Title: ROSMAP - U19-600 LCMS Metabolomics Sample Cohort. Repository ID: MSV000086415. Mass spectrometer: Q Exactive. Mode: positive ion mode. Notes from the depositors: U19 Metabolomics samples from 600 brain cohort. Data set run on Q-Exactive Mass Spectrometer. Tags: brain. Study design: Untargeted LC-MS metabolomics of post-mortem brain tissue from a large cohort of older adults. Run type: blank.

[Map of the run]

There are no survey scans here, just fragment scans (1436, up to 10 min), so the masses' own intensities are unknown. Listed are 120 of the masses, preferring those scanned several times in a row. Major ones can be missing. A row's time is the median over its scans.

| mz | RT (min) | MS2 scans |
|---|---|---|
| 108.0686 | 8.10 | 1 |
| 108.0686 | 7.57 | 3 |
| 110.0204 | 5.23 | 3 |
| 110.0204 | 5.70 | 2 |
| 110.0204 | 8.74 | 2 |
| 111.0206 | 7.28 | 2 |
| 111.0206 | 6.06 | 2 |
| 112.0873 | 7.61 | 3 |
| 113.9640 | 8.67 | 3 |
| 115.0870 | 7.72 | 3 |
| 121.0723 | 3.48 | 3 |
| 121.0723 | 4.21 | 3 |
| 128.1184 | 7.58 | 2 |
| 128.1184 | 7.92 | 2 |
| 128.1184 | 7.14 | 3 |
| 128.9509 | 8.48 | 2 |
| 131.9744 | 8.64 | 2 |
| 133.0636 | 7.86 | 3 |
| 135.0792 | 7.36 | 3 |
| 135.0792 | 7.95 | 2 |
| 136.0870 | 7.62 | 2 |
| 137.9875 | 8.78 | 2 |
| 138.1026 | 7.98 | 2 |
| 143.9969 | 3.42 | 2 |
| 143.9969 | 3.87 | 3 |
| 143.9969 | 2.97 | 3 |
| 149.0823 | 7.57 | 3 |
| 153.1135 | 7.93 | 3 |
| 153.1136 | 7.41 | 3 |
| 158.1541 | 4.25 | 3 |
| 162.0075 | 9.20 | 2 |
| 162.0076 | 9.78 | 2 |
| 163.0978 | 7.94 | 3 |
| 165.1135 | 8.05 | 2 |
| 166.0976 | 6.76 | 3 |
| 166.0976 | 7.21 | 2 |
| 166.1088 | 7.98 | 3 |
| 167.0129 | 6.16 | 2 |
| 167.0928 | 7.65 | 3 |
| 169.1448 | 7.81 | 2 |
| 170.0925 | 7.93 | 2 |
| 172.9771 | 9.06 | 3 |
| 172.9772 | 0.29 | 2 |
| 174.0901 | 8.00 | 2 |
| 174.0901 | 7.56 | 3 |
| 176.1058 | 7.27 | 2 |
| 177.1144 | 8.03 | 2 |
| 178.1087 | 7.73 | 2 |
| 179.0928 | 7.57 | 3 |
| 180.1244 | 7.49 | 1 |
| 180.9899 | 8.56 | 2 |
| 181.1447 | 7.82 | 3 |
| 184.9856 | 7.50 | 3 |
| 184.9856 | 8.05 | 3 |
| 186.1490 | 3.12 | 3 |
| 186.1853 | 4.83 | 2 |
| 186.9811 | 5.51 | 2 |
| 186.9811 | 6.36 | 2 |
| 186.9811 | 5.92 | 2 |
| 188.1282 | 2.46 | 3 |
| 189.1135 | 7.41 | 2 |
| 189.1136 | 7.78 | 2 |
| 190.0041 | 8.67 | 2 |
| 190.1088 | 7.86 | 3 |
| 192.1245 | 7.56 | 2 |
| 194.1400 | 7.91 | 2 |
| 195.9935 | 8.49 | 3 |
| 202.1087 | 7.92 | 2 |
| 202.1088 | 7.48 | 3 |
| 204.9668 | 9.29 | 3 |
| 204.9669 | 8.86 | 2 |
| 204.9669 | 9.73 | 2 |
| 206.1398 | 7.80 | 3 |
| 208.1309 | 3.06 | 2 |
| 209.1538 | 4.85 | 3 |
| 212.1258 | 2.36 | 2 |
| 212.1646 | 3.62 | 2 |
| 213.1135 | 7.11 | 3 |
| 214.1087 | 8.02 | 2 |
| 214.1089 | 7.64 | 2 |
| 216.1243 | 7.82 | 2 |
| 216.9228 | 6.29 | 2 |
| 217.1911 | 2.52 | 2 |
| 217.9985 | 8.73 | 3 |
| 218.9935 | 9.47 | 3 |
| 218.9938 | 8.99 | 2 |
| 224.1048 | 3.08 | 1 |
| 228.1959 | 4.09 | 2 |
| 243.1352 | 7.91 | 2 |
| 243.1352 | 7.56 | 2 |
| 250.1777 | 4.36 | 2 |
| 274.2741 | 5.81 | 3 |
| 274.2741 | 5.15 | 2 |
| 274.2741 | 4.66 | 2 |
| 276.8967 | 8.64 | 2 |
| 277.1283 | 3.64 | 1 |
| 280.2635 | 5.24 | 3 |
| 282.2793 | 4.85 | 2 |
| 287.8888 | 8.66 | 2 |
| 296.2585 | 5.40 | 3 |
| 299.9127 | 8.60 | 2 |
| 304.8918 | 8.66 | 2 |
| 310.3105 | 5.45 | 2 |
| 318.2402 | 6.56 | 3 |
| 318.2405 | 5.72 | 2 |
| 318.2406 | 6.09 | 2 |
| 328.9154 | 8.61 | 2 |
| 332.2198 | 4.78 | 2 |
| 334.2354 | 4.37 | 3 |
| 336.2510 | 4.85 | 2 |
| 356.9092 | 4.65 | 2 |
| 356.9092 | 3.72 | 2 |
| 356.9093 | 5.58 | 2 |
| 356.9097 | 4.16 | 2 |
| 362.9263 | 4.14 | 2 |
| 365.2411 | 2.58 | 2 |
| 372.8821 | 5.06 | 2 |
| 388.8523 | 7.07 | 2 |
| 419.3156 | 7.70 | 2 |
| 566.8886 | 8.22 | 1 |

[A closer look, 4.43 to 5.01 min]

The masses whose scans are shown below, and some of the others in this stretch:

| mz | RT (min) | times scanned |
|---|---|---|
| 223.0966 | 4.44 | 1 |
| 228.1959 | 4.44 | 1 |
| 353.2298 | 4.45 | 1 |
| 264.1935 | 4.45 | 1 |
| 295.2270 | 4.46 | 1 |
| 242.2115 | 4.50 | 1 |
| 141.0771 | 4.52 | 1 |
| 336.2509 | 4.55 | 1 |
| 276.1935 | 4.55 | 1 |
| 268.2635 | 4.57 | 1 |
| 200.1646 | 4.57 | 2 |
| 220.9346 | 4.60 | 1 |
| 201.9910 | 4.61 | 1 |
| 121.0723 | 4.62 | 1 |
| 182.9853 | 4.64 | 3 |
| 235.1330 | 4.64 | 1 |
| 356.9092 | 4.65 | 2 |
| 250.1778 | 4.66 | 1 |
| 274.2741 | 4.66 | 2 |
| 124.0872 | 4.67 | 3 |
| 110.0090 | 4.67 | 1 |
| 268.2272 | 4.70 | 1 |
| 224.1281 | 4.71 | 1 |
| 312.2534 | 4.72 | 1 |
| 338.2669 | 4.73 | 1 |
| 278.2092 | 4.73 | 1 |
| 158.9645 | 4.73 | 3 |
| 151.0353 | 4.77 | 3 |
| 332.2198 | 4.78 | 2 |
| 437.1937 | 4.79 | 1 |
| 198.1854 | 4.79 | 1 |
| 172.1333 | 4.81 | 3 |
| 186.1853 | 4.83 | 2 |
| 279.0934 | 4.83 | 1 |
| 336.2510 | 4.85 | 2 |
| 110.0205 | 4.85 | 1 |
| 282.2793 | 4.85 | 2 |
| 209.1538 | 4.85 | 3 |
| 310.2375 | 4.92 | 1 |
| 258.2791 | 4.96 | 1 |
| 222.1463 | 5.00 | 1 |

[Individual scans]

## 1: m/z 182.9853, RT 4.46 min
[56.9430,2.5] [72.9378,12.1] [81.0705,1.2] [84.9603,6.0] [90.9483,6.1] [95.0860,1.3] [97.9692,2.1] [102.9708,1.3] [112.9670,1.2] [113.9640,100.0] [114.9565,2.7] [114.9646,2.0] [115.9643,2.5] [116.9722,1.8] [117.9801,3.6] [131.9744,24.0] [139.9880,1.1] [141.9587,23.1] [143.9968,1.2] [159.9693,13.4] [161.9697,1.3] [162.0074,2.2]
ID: Likely inorganic or metal-containing ion. Confidence 0.80.

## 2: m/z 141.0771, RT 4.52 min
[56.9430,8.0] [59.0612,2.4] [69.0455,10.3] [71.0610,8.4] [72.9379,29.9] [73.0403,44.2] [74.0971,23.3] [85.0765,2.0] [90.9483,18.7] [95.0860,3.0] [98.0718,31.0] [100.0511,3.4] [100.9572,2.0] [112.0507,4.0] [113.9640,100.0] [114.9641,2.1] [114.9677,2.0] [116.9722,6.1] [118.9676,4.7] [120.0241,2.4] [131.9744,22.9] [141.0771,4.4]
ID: Best ion formula, uncertain: C5H9N4O+. Much of the strong signal is not assigned to this ion.

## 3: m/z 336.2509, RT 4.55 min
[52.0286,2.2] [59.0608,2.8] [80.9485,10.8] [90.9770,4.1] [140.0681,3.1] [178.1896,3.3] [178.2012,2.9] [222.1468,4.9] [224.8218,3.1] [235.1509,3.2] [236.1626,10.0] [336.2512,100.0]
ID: Best ion formula, uncertain: C18H35NNaO3+. This scan alone may not settle the call.

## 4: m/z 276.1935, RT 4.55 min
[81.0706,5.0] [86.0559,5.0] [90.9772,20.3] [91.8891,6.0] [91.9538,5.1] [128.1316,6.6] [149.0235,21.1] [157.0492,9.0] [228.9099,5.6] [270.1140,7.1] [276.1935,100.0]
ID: The ion is C15H27NNaO2+. Another ion of the same compound would help confirm this.

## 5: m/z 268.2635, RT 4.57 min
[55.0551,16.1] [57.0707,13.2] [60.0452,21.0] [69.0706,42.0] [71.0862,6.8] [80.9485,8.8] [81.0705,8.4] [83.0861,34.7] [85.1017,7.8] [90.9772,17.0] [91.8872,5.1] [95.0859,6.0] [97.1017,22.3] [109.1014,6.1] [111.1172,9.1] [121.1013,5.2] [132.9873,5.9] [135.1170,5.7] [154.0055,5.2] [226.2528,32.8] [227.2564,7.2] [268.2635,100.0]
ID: Best ion formula, uncertain: C17H34NO+. Confidence 0.88.
Peaks:
268.2635 C17H34NO+ (precursor)
226.2528 C15H32N+ (loss of C2H2O)
135.1170 C10H15+
121.1013 C9H13+
111.1172 C8H15+
109.1014 C8H13+
97.1017 C7H13+
95.0859 C7H11+
85.1017 C6H13+
83.0861 C6H11+
81.0705 C6H9+
71.0862 C5H11+
69.0706 C5H9+
60.0452 C2H6NO+
57.0707 C4H9+
55.0551 C4H7+

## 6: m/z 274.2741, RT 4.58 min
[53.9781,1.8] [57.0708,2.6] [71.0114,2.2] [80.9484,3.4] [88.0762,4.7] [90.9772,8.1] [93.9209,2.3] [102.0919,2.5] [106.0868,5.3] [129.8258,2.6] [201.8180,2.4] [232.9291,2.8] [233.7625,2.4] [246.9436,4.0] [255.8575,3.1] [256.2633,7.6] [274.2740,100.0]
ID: The ion is C16H36NO2+.

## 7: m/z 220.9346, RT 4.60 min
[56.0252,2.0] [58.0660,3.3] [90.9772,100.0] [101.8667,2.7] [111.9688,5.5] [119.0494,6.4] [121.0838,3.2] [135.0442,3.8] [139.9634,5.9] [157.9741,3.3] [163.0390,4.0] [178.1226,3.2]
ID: Likely inorganic or metal-containing ion. Confidence 0.80.

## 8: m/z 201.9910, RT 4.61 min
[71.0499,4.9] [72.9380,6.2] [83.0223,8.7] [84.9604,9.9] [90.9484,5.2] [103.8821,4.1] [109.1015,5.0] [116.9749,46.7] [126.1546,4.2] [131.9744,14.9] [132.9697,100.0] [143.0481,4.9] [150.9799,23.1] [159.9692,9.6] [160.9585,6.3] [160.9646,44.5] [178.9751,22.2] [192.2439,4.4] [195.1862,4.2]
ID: Likely inorganic or metal-containing ion. Confidence 0.80.

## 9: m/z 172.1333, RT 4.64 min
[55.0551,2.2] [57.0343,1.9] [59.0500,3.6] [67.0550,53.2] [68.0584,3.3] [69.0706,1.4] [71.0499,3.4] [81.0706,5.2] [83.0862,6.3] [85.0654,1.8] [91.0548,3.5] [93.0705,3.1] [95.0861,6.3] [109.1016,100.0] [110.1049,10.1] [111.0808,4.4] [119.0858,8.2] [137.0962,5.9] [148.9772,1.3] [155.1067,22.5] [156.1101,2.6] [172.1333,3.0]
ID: The ion is C9H18NO2+. Confidence 1.00.
Peaks:
172.1333 C9H18NO2+ (precursor)
155.1067 C9H15O2+ (loss of NH3)
137.0962 C9H13O+ (loss of H2O + NH3)
119.0858 C9H11+ (loss of 2 H2O + NH3)
111.0808 C7H11O+ (loss of C2H7NO)
109.1016 C8H13+ (loss of CH5NO2)
95.0861 C7H11+ (loss of C2H7NO2)
83.0862 C6H11+ (loss of C3H7NO2)
81.0706 C6H9+ (loss of C3H9NO2)
67.0550 C5H7+

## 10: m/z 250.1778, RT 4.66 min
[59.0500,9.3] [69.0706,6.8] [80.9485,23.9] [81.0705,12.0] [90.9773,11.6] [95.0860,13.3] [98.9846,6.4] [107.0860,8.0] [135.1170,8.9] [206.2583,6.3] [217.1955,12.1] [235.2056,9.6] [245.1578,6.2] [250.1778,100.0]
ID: The ion is C13H25NNaO2+. Another ion of the same compound would help confirm this.

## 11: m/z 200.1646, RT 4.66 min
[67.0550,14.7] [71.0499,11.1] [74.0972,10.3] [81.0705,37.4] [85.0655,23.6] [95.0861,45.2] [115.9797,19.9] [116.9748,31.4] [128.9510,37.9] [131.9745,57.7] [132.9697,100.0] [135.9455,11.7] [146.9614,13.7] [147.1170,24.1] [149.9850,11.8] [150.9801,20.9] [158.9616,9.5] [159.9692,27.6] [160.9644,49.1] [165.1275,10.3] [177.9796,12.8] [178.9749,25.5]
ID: Best ion formula, uncertain: C11H22NO2+. Much of the strong signal is not assigned to this ion.

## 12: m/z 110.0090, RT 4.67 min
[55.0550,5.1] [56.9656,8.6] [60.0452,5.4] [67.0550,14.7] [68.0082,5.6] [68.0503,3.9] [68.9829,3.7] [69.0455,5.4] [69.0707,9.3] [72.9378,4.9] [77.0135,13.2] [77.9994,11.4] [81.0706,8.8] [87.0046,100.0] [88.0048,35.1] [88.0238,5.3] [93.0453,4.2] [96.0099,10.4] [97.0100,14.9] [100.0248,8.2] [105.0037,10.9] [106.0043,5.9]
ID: Probably not a sample metabolite as such: magnesium adduct ion, MgC3H4NO2+. Confidence 0.94.

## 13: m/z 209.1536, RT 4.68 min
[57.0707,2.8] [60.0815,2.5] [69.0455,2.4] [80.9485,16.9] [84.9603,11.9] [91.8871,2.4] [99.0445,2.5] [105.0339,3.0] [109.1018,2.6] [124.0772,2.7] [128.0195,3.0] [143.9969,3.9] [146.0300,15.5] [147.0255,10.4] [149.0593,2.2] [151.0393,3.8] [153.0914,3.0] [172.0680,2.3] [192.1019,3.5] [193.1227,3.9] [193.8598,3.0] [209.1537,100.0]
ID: The ion is C13H21O2+. This scan alone may not settle the call.

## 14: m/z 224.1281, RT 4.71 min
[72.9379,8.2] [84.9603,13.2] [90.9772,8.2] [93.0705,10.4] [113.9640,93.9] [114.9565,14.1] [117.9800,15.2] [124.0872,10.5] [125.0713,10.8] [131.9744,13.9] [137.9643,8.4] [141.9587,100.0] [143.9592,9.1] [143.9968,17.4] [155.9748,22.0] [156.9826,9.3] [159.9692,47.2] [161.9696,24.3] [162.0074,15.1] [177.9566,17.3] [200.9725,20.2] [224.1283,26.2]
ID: Best ion formula, uncertain: C12H18NO3+. The call may need more than this one scan. Much of the strong signal is not assigned to this ion.

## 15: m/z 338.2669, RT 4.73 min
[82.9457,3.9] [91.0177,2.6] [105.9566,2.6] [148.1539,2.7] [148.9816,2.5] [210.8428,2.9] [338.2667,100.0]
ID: The ion is C18H37NNaO3+. Another ion of the same compound would help confirm this.

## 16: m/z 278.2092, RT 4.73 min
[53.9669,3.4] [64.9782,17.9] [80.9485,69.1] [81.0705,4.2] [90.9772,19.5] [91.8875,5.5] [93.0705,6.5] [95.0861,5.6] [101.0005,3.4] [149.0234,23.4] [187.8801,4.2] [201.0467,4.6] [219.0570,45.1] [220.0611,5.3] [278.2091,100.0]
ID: The ion is C15H29NNaO2+. Another ion of the same compound would help confirm this. Much of the strong signal is not assigned to this ion.

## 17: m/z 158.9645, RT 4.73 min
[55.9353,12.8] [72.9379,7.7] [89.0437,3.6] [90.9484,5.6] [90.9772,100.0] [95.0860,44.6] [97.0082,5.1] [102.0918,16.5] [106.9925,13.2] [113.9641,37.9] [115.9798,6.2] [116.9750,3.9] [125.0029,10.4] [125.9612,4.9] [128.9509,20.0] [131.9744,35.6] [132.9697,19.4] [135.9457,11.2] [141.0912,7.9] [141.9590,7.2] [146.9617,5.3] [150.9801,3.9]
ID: Likely salt cluster ion. Confidence 0.80.

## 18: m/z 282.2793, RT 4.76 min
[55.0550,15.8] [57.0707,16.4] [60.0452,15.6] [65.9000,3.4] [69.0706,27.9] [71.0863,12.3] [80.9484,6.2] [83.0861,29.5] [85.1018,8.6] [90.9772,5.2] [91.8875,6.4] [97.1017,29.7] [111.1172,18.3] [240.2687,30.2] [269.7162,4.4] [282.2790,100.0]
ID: The ion is C18H36NO+. Confidence 1.00.
Peaks:
282.2790 C18H36NO+ (precursor)
240.2687 C16H34N+ (loss of C2H2O)
111.1172 C8H15+
97.1017 C7H13+
85.1018 C6H13+
83.0861 C6H11+
71.0863 C5H11+
69.0706 C5H9+
60.0452 C2H6NO+
57.0707 C4H9+
55.0550 C4H7+

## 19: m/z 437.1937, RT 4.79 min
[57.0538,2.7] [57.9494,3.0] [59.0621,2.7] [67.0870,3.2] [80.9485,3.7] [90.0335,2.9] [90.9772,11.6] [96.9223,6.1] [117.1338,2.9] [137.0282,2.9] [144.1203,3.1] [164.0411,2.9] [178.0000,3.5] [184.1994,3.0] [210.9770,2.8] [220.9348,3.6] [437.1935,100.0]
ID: Best ion formula, uncertain: C24H30NaO6+. This scan alone may not settle the call.

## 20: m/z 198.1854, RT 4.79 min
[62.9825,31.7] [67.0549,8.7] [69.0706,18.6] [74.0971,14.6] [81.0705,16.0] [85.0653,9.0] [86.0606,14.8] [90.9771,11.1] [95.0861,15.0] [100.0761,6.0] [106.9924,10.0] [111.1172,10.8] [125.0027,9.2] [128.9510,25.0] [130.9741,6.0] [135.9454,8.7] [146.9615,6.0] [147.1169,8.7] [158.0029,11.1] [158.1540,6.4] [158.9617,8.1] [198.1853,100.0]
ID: Likely inorganic or metal-containing ion. This scan alone may not settle the call. Confidence 0.78.

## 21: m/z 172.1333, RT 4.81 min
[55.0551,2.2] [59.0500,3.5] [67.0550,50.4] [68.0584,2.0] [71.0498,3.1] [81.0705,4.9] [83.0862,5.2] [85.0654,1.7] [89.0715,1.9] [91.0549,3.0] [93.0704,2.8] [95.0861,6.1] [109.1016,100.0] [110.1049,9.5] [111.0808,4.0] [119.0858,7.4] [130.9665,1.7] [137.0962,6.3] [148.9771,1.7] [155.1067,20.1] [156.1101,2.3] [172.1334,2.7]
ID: The ion is C9H18NO2+. Confidence 1.00.
Peaks:
172.1334 C9H18NO2+ (precursor)
155.1067 C9H15O2+ (loss of NH3)
137.0962 C9H13O+ (loss of H2O + NH3)
119.0858 C9H11+ (loss of 2 H2O + NH3)
111.0808 C7H11O+ (loss of C2H7NO)
109.1016 C8H13+ (loss of CH5NO2)
95.0861 C7H11+ (loss of C2H7NO2)
83.0862 C6H11+ (loss of C3H7NO2)
81.0705 C6H9+ (loss of C3H9NO2)
67.0550 C5H7+

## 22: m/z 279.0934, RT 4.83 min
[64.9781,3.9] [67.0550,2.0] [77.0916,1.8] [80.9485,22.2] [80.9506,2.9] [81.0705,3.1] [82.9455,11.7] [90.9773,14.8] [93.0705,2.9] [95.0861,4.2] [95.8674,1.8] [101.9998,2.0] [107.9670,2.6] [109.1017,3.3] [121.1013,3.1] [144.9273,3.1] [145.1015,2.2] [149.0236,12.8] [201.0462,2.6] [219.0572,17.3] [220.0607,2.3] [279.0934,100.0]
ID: The ion is C18H16OP+.

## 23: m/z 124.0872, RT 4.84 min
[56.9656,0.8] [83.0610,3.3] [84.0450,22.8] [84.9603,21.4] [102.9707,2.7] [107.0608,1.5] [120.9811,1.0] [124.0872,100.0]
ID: Best ion formula, uncertain: C6H10N3+. This scan alone may not settle the call.

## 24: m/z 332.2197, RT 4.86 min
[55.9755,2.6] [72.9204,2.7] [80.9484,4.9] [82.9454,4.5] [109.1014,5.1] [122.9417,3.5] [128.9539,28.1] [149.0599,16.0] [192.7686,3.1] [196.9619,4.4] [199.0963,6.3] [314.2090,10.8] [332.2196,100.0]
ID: Best ion formula, uncertain: C18H31NNaO3+. This scan alone may not settle the call.

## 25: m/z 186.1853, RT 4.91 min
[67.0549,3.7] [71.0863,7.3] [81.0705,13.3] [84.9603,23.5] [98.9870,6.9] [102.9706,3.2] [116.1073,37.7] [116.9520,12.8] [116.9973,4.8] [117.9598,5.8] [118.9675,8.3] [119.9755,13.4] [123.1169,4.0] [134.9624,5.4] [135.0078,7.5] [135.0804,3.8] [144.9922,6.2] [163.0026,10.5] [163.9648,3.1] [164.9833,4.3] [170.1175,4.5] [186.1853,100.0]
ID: Tentatively N-pentylhexanamide, CCCCCNC(=O)CCCCC or a related isomer (C11H23NO, [M+H]+).

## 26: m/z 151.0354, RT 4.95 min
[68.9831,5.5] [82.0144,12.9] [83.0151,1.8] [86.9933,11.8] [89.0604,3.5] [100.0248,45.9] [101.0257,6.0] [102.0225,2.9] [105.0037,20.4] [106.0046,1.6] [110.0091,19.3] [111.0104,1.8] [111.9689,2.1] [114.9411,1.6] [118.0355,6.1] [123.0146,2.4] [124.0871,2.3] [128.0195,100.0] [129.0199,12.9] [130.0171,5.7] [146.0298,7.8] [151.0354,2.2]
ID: Probably not a sample metabolite as such: magnesium adduct ion, MgC5H7N2O2+. Confidence 0.79.

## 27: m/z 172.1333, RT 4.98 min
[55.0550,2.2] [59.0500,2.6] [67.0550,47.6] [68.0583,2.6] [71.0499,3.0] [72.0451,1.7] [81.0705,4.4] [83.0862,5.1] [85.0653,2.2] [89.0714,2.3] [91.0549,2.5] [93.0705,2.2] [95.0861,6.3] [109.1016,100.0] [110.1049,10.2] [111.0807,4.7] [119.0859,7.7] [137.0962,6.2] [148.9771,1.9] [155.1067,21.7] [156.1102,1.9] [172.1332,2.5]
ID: C9H18NO2+; most likely C9H14O2 as [M+NH4]+. No structure assigned. Confidence 0.95.
Peaks:
172.1332 C9H18NO2+ (precursor)
155.1067 C9H15O2+ (loss of NH3)
137.0962 C9H13O+ (loss of H2O + NH3)
119.0859 C9H11+ (loss of 2 H2O + NH3)
111.0807 C7H11O+ (loss of C2H7NO)
109.1016 C8H13+ (loss of CH5NO2)
95.0861 C7H11+ (loss of C2H7NO2)
83.0862 C6H11+ (loss of C3H7NO2)
81.0705 C6H9+ (loss of C3H9NO2)
67.0550 C5H7+

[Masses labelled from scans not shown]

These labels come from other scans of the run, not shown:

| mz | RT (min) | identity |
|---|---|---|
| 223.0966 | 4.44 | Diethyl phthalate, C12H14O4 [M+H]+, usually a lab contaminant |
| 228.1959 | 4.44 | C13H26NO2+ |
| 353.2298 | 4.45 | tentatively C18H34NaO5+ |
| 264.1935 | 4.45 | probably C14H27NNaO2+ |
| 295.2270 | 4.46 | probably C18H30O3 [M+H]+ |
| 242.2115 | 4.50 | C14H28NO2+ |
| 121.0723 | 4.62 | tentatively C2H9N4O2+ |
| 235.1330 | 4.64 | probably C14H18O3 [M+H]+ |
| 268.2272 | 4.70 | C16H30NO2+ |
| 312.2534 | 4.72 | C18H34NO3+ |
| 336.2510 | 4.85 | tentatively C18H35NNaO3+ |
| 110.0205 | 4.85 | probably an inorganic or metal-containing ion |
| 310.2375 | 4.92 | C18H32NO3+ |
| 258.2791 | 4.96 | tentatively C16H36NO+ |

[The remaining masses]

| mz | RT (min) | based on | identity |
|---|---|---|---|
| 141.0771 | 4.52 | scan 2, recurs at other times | tentatively C5H9N4O+ (the spectrum may be mixed) (perhaps background, or a peak's tail) |
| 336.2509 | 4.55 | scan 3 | tentatively C18H35NNaO3+ |
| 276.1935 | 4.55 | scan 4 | probably C15H27NNaO2+ |
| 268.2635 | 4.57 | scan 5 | tentatively C17H34NO+ |
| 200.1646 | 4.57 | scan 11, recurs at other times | tentatively C11H22NO2+ (the spectrum may be mixed) (perhaps background, or a peak's tail) |
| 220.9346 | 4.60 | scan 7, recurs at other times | probably an inorganic or metal-containing ion (perhaps background, or a peak's tail) |
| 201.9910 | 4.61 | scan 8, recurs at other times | probably an inorganic or metal-containing ion (perhaps background, or a peak's tail) |
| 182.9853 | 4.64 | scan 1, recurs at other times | probably an inorganic or metal-containing ion (perhaps background, or a peak's tail) |
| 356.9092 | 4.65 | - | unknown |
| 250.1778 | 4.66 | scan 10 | probably C13H25NNaO2+ |
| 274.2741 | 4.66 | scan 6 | probably C16H36NO2+ |
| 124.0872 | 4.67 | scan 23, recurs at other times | tentatively C6H10N3+ (perhaps background, or a peak's tail) |
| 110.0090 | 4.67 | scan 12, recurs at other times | probably a magnesium adduct ion (perhaps background, or a peak's tail) |
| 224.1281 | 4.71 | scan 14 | tentatively C12H18NO3+ (the spectrum may be mixed) |
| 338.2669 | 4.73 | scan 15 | probably C18H37NNaO3+ |
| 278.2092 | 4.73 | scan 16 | probably C15H29NNaO2+ (the spectrum may be mixed) |
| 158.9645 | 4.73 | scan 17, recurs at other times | probably a salt cluster ion (perhaps background, or a peak's tail) |
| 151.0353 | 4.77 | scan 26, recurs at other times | probably a magnesium adduct ion (perhaps background, or a peak's tail) |
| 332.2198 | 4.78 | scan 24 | tentatively C18H31NNaO3+ |
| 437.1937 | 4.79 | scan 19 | tentatively C24H30NaO6+ |
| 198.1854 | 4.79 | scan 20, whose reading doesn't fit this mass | unknown |
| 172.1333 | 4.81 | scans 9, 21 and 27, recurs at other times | probably C9H14O2 [M+NH4]+ (perhaps background, or a peak's tail) |
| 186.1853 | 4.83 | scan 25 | tentatively N-pentylhexanamide or an isomer, C11H23NO [M+H]+ |
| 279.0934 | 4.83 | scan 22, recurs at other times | probably C18H16OP+ (perhaps background, or a peak's tail) |
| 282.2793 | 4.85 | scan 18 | C18H36NO+ |
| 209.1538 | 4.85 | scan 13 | probably C13H21O2+ |
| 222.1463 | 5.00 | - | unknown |